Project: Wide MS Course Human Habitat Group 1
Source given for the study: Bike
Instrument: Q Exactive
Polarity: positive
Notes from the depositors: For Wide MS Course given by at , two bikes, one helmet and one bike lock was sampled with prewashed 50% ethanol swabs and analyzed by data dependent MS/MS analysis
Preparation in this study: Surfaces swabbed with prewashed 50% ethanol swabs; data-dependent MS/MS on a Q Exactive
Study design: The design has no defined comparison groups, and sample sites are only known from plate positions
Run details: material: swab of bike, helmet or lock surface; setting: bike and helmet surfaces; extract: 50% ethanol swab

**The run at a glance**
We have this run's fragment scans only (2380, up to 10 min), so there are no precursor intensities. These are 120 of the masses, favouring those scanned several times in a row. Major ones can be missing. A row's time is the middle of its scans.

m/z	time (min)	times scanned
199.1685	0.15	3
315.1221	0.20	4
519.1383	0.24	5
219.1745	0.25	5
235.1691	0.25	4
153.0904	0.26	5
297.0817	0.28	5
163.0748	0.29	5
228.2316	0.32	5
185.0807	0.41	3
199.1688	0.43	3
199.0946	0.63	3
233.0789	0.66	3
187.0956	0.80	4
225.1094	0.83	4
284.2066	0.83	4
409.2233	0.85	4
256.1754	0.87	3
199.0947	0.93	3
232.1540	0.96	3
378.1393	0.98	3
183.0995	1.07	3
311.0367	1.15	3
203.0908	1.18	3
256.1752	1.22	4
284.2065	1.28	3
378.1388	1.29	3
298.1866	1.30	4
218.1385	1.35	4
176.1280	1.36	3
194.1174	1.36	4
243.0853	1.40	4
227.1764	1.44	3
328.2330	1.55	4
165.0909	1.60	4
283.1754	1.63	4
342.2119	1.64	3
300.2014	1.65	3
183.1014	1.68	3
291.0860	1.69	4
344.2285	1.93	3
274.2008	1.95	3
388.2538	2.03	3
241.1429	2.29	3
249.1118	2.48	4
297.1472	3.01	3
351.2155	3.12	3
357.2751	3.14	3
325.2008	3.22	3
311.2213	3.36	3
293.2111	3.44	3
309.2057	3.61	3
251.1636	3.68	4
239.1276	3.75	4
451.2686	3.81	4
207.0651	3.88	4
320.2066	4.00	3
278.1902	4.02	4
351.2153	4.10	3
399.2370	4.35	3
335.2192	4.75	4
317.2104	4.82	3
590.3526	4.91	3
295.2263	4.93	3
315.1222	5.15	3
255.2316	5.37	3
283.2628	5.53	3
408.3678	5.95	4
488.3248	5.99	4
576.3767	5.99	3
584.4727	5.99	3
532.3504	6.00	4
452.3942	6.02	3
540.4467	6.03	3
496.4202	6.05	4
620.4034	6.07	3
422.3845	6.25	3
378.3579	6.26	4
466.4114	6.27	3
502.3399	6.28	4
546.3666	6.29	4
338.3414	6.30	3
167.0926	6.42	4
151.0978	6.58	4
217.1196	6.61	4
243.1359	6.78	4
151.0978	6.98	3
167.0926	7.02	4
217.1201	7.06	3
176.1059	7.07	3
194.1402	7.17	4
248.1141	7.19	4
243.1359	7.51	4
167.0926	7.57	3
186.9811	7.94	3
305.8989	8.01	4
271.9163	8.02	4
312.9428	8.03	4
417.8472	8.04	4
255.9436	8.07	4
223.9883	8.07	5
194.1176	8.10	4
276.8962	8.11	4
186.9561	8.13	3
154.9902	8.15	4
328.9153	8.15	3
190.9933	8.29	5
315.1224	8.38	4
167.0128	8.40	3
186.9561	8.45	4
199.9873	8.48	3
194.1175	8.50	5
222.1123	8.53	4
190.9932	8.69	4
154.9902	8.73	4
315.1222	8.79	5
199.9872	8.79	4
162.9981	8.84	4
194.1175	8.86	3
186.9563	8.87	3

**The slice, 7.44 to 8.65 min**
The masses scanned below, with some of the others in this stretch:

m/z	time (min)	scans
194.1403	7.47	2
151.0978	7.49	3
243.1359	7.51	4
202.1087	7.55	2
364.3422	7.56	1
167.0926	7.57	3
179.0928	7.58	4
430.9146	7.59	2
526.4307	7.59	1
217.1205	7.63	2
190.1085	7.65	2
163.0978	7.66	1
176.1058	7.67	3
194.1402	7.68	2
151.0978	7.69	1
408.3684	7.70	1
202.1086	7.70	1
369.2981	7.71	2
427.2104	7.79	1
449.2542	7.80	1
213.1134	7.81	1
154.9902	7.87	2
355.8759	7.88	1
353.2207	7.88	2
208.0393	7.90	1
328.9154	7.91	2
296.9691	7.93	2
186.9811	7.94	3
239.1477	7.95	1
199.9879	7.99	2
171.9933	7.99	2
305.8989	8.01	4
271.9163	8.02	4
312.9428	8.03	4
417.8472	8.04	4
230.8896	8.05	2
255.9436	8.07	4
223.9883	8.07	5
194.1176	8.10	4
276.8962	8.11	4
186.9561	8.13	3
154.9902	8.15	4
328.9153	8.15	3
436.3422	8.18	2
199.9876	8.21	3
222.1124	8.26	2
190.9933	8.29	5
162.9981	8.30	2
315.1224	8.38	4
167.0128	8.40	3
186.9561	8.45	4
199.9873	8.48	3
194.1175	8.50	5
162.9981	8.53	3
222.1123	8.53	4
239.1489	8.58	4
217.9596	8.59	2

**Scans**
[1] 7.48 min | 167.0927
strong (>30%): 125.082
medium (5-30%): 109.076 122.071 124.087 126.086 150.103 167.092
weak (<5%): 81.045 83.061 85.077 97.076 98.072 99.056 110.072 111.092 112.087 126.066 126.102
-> C7H11N4O+; most likely C7H10N4O as [M+H]+. No structure assigned. Confidence 0.95. Likely class: Organonitrogen compounds.
Chance of each structure for C7H10N4O [M+H]+: CC(=O)Nc1nc(C)nc(C)n1 (in silico) (0.06); CC(=O)Nc1nnc(C)c(C)n1 (in silico) (0.05); N-[6-(methylamino)pyrimidin-4-yl]acetamide, CNc1cc(NC(C)=O)ncn1 (0.04); not listed (0.85)
Assigned peaks: 109.076 = C6H9N2+ (loss of CH2N2O); 122.071 = C6H8N3+ (loss of CH3NO); 124.087 = C6H10N3+ (loss of HNCO); 125.082 = C5H9N4+ (loss of C2H2O); 167.092 = precursor

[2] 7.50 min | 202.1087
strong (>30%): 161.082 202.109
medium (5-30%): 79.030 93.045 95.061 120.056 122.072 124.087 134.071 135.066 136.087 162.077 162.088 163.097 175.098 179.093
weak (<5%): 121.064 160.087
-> Composition C10H12N5+; not identified further. Confidence 0.99.
Assigned peaks: 79.030 = C4H3N2+; 93.045 = C5H5N2+; 95.061 = C5H7N2+; 120.056 = C6H6N3+ (loss of C4H6N2); 122.072 = C6H8N3+ (loss of C4H4N2); 124.087 = C6H10N3+ (loss of C4H2N2); 134.071 = C7H8N3+ (loss of C3H4N2); 135.066 = C6H7N4+ (loss of C4H5N); 136.087 = C7H10N3+ (loss of C3H2N2); 160.087 = C9H10N3+ (loss of CH2N2); 161.082 = C8H9N4+ (loss of C2H3N); 162.077 = C7H8N5+ (loss of C3H4); 163.097 = C8H11N4+ (loss of C2HN); 175.098 = C9H11N4+ (loss of HCN); 202.109 = precursor

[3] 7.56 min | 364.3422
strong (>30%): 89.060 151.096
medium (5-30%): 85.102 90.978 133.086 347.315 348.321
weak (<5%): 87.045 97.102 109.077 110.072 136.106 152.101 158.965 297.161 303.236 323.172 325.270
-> [M+NH4]+ of C20H42O4; a weak lead is 2-[2-(2-tetradecoxyethoxy)ethoxy]ethanol, CCCCCCCCCCCCCCOCCOCCOCCO or something close to it. Confidence 0.59. Likely class: Organooxygen compounds.
Assigned peaks: 87.045 = C4H7O2+; 151.096 = C6H15O4+; 347.315 = C20H43O4+ (loss of NH3)

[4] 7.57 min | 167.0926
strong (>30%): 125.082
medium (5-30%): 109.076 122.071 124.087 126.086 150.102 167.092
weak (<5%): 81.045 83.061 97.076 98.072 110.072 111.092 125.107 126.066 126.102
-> C7H11N4O+; most likely C7H10N4O as [M+H]+. No structure assigned. Confidence 0.95. Likely class: Organonitrogen compounds.
Chance of each structure for C7H10N4O [M+H]+: CC(=O)Nc1nc(C)nc(C)n1 (in silico) (0.06); CC(=O)Nc1nnc(C)c(C)n1 (in silico) (0.05); N-[6-(methylamino)pyrimidin-4-yl]acetamide, CNc1cc(NC(C)=O)ncn1 (0.04); not listed (0.85)
Assigned peaks: 109.076 = C6H9N2+ (loss of CH2N2O); 122.071 = C6H8N3+ (loss of CH3NO); 124.087 = C6H10N3+ (loss of HNCO); 125.082 = C5H9N4+ (loss of C2H2O); 167.092 = precursor

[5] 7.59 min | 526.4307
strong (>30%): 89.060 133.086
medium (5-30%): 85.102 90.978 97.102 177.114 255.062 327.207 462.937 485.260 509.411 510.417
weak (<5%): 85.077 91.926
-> Ion formula probably C27H60NO8+. This spectrum alone may not be enough to confirm it. Confidence 0.74.
Assigned peaks: 97.102 = C7H13+

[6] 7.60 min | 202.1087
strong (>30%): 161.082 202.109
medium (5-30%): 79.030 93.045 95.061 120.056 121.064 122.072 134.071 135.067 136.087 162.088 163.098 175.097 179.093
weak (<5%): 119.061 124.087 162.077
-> Composition C10H12N5+; not identified further. Confidence 0.99.
Assigned peaks: 79.030 = C4H3N2+; 93.045 = C5H5N2+; 95.061 = C5H7N2+; 119.061 = C7H7N2+ (loss of C3H5N3); 120.056 = C6H6N3+ (loss of C4H6N2); 122.072 = C6H8N3+ (loss of C4H4N2); 134.071 = C7H8N3+ (loss of C3H4N2); 135.067 = C6H7N4+ (loss of C4H5N); 136.087 = C7H10N3+ (loss of C3H2N2); 161.082 = C8H9N4+ (loss of C2H3N); 163.098 = C8H11N4+ (loss of C2HN); 175.097 = C9H11N4+ (loss of HCN); 202.109 = precursor

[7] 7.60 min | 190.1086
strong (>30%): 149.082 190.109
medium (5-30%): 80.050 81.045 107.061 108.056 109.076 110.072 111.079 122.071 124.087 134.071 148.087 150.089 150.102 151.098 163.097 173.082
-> Composition C9H12N5+; not identified further. Confidence 0.97.
Assigned peaks: 80.050 = C5H6N+; 81.045 = C4H5N2+; 107.061 = C6H7N2+ (loss of C3H5N3); 108.056 = C5H6N3+ (loss of C4H6N2); 109.076 = C6H9N2+ (loss of C3H3N3); 110.072 = C5H8N3+ (loss of C4H4N2); 122.071 = C6H8N3+ (loss of C3H4N2); 124.087 = C6H10N3+ (loss of C3H2N2); 134.071 = C7H8N3+ (loss of C2H4N2); 148.087 = C8H10N3+ (loss of CH2N2); 149.082 = C7H9N4+ (loss of C2H3N); 150.102 = C8H12N3+ (loss of CN2); 151.098 = C7H11N4+ (loss of C2HN); 163.097 = C8H11N4+ (loss of HCN); 173.082 = C9H9N4+ (loss of NH3); 190.109 = precursor

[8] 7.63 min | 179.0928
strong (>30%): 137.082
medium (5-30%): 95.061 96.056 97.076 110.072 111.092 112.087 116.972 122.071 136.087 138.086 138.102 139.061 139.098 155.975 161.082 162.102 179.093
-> Composition C8H11N4O+; not identified further. Confidence 0.96.
Assigned peaks: 95.061 = C5H7N2+ (loss of C3H4N2O); 96.056 = C4H6N3+ (loss of C4H5NO); 97.076 = C5H9N2+ (loss of C3H2N2O); 110.072 = C5H8N3+ (loss of C3H3NO); 111.092 = C6H11N2+ (loss of C2N2O); 112.087 = C5H10N3+ (loss of C3HNO); 122.071 = C6H8N3+ (loss of C2H3NO); 136.087 = C7H10N3+ (loss of HNCO); 137.082 = C6H9N4+ (loss of C2H2O); 139.061 = C5H7N4O+ (loss of C3H4); 161.082 = C8H9N4+ (loss of H2O); 179.093 = precursor

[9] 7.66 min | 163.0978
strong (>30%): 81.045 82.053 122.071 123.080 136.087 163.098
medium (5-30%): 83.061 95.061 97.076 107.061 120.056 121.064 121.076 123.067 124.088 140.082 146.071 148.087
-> Composition C8H11N4+; not identified further. Confidence 1.00.
Assigned peaks: 81.045 = C4H5N2+ (loss of C4H6N2); 83.061 = C4H7N2+ (loss of C4H4N2); 95.061 = C5H7N2+ (loss of C3H4N2); 97.076 = C5H9N2+ (loss of C3H2N2); 107.061 = C6H7N2+ (loss of C2H4N2); 120.056 = C6H6N3+ (loss of C2H5N); 121.076 = C7H9N2+ (loss of CH2N2); 122.071 = C6H8N3+ (loss of C2H3N); 123.067 = C5H7N4+ (loss of C3H4); 123.080 = C6H9N3+•; 124.088 = C6H10N3+ (loss of C2HN); 136.087 = C7H10N3+ (loss of HCN); 146.071 = C8H8N3+ (loss of NH3); 163.098 = precursor

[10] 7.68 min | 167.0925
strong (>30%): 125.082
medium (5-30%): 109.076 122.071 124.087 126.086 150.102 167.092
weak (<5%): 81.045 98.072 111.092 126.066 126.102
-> C7H11N4O+; most likely C7H10N4O as [M+H]+. No structure assigned. Confidence 0.95. Likely class: Organonitrogen compounds.
Chance of each structure for C7H10N4O [M+H]+: CC(=O)Nc1nc(C)nc(C)n1 (in silico) (0.06); CC(=O)Nc1nnc(C)c(C)n1 (in silico) (0.05); N-[6-(methylamino)pyrimidin-4-yl]acetamide, CNc1cc(NC(C)=O)ncn1 (0.04); not listed (0.85)
Assigned peaks: 109.076 = C6H9N2+ (loss of CH2N2O); 122.071 = C6H8N3+ (loss of CH3NO); 124.087 = C6H10N3+ (loss of HNCO); 125.082 = C5H9N4+ (loss of C2H2O); 167.092 = precursor

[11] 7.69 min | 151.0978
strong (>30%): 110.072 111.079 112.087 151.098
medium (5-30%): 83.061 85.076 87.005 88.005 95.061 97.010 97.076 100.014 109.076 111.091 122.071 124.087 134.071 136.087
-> Composition C7H11N4+; not identified further. Confidence 0.99.
Assigned peaks: 83.061 = C4H7N2+ (loss of C3H4N2); 85.076 = C4H9N2+ (loss of C3H2N2); 95.061 = C5H7N2+ (loss of C2H4N2); 97.076 = C5H9N2+ (loss of C2H2N2); 109.076 = C6H9N2+ (loss of CH2N2); 110.072 = C5H8N3+ (loss of C2H3N); 111.091 = C6H11N2+ (loss of CN2); 112.087 = C5H10N3+ (loss of C2HN); 122.071 = C6H8N3+ (loss of CH3N); 124.087 = C6H10N3+ (loss of HCN); 134.071 = C7H8N3+ (loss of NH3); 151.098 = precursor

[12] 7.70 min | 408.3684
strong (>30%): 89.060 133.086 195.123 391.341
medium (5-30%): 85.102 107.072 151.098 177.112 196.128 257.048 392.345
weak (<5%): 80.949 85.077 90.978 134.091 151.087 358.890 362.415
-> [M+NH4]+ of C22H46O5; a weak lead is 2-[2-[2-(2-tetradecoxyethoxy)ethoxy]ethoxy]ethanol, CCCCCCCCCCCCCCOCCOCCOCCOCCO or something close to it. Confidence 0.68. Likely class: Organooxygen compounds.
Assigned peaks: 195.123 = C8H19O5+; 391.341 = C22H47O5+ (loss of NH3)

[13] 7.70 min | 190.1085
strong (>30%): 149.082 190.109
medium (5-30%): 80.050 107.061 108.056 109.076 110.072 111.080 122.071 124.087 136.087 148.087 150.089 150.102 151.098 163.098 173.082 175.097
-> Composition C9H12N5+; not identified further. Confidence 0.97.
Assigned peaks: 80.050 = C5H6N+; 107.061 = C6H7N2+ (loss of C3H5N3); 108.056 = C5H6N3+ (loss of C4H6N2); 109.076 = C6H9N2+ (loss of C3H3N3); 110.072 = C5H8N3+ (loss of C4H4N2); 122.071 = C6H8N3+ (loss of C3H4N2); 124.087 = C6H10N3+ (loss of C3H2N2); 136.087 = C7H10N3+ (loss of C2H2N2); 148.087 = C8H10N3+ (loss of CH2N2); 149.082 = C7H9N4+ (loss of C2H3N); 150.102 = C8H12N3+ (loss of CN2); 151.098 = C7H11N4+ (loss of C2HN); 163.098 = C8H11N4+ (loss of HCN); 173.082 = C9H9N4+ (loss of NH3); 190.109 = precursor

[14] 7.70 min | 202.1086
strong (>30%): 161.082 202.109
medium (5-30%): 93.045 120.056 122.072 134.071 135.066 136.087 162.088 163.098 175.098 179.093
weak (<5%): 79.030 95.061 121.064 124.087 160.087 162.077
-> Composition C10H12N5+; not identified further. Confidence 0.99.
Assigned peaks: 79.030 = C4H3N2+; 93.045 = C5H5N2+; 95.061 = C5H7N2+; 120.056 = C6H6N3+ (loss of C4H6N2); 122.072 = C6H8N3+ (loss of C4H4N2); 134.071 = C7H8N3+ (loss of C3H4N2); 135.066 = C6H7N4+ (loss of C4H5N); 136.087 = C7H10N3+ (loss of C3H2N2); 161.082 = C8H9N4+ (loss of C2H3N); 162.077 = C7H8N5+ (loss of C3H4); 163.098 = C8H11N4+ (loss of C2HN); 175.098 = C9H11N4+ (loss of HCN); 202.109 = precursor

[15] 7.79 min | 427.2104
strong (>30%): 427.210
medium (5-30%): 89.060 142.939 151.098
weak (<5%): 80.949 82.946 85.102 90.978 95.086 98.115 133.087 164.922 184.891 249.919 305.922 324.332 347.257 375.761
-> Low-mass fragments fit 151.098 C7H11N4+, 89.060 C4H9O2+. Formula: undetermined. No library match.

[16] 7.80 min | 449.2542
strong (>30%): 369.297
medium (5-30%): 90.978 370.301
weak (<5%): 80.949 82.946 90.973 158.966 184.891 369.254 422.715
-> Losses from the precursor: SO3 to 369.297. Candidate ion formulas, none certain: C20H44NaO5P2+ 0.20. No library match.

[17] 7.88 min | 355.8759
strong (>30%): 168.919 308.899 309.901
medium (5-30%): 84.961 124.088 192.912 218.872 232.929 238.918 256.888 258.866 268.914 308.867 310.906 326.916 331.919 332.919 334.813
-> Reads as inorganic or metal-containing ion. Confidence 0.80.

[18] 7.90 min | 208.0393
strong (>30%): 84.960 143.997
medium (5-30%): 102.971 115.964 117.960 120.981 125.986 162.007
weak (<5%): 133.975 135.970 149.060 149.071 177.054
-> Reads as calcium adduct ion (CaC7H10N3O2+). Confidence 0.80.

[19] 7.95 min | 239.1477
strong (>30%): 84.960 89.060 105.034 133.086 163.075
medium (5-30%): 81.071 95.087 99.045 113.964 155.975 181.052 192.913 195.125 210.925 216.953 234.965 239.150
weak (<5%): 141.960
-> Ion formula probably C10H23O6+. This scan alone may not settle the call.

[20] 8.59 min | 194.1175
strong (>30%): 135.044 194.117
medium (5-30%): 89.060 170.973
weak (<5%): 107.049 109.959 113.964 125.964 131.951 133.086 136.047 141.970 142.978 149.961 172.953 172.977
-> Composition C11H16NO2+; not identified further. Confidence 0.99.
Assigned peaks: 107.049 = C7H7O+ (loss of C4H9NO); 135.044 = C8H7O2+ (loss of C3H9N); 194.117 = precursor

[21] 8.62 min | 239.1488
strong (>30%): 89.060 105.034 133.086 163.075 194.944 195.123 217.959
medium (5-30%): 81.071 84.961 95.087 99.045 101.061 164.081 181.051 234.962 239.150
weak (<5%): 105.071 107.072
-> [M+H]+ of C10H22O6; best candidate, uncertain: pentaethylene glycol, OCCOCCOCCOCCOCCO. Confidence 0.64. Likely class: Organooxygen compounds.
Chance of each structure for C10H22O6 [M+H]+: pentaethylene glycol, OCCOCCOCCOCCOCCO (0.64); not listed (0.36)
Assigned peaks: 81.071 = C6H9+; 89.060 = C4H9O2+; 95.087 = C7H11+; 99.045 = C5H7O2+; 101.061 = C5H9O2+; 105.034 = C7H5O+; 105.071 = C8H9+; 133.086 = C6H13O3+; 195.123 = C8H19O5+ (loss of C2H4O); 239.150 = precursor

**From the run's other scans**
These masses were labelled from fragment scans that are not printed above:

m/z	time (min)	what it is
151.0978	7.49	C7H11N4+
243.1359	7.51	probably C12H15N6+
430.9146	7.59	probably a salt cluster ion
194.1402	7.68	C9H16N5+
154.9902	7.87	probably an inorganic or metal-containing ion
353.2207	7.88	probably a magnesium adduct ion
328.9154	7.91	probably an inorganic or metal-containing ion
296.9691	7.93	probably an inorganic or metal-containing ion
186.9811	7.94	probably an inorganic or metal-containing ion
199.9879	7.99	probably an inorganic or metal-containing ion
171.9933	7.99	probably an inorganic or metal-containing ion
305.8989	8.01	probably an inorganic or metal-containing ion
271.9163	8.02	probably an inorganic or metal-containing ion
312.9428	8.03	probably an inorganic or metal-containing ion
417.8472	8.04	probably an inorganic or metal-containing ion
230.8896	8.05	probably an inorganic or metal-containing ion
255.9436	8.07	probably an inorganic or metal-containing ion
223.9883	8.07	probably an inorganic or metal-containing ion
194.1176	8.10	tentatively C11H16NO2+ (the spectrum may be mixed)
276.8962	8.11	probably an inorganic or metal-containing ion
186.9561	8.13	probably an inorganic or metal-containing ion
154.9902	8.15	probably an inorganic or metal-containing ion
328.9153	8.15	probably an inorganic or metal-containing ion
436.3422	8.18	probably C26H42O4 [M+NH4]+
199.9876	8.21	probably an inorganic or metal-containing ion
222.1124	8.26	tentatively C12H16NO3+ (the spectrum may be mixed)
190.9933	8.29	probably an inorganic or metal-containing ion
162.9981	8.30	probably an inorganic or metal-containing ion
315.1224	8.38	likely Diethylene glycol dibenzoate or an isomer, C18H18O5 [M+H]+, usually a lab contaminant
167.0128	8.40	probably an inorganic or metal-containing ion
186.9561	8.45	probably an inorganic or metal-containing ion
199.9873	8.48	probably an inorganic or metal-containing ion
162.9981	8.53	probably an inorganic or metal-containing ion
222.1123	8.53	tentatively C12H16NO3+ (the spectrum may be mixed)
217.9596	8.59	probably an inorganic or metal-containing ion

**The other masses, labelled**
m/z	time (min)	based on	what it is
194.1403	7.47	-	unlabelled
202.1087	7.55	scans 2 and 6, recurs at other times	C10H12N5+ (perhaps background, or a peak's tail)
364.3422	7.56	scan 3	tentatively 2-[2-(2-tetradecoxyethoxy)ethoxy]ethanol or an isomer, C20H42O4 [M+NH4]+, usually a lab contaminant
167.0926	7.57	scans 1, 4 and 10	probably C7H10N4O [M+H]+
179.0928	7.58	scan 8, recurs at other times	C8H11N4O+ (perhaps background, or a peak's tail)
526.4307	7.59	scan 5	tentatively C27H60NO8+
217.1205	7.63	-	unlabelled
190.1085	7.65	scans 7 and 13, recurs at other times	C9H12N5+ (perhaps background, or a peak's tail)
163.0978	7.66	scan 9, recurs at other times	C8H11N4+ (perhaps background, or a peak's tail)
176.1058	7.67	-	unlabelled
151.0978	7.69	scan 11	C7H11N4+
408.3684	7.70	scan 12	tentatively 2-[2-[2-(2-tetradecoxyethoxy)ethoxy]ethoxy]ethanol or an isomer, C22H46O5 [M+NH4]+, usually a lab contaminant
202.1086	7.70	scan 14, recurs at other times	C10H12N5+ (perhaps background, or a peak's tail)
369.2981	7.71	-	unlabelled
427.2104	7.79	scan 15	unlabelled
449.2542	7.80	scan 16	unlabelled
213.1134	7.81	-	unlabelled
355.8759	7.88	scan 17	probably an inorganic or metal-containing ion
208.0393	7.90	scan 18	probably a calcium adduct ion
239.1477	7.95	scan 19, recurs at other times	tentatively C10H23O6+ (perhaps background, or a peak's tail)
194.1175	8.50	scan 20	C11H16NO2+
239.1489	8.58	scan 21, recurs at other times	tentatively pentaethylene glycol, C10H22O6 [M+H]+, usually a lab contaminant (perhaps background, or a peak's tail)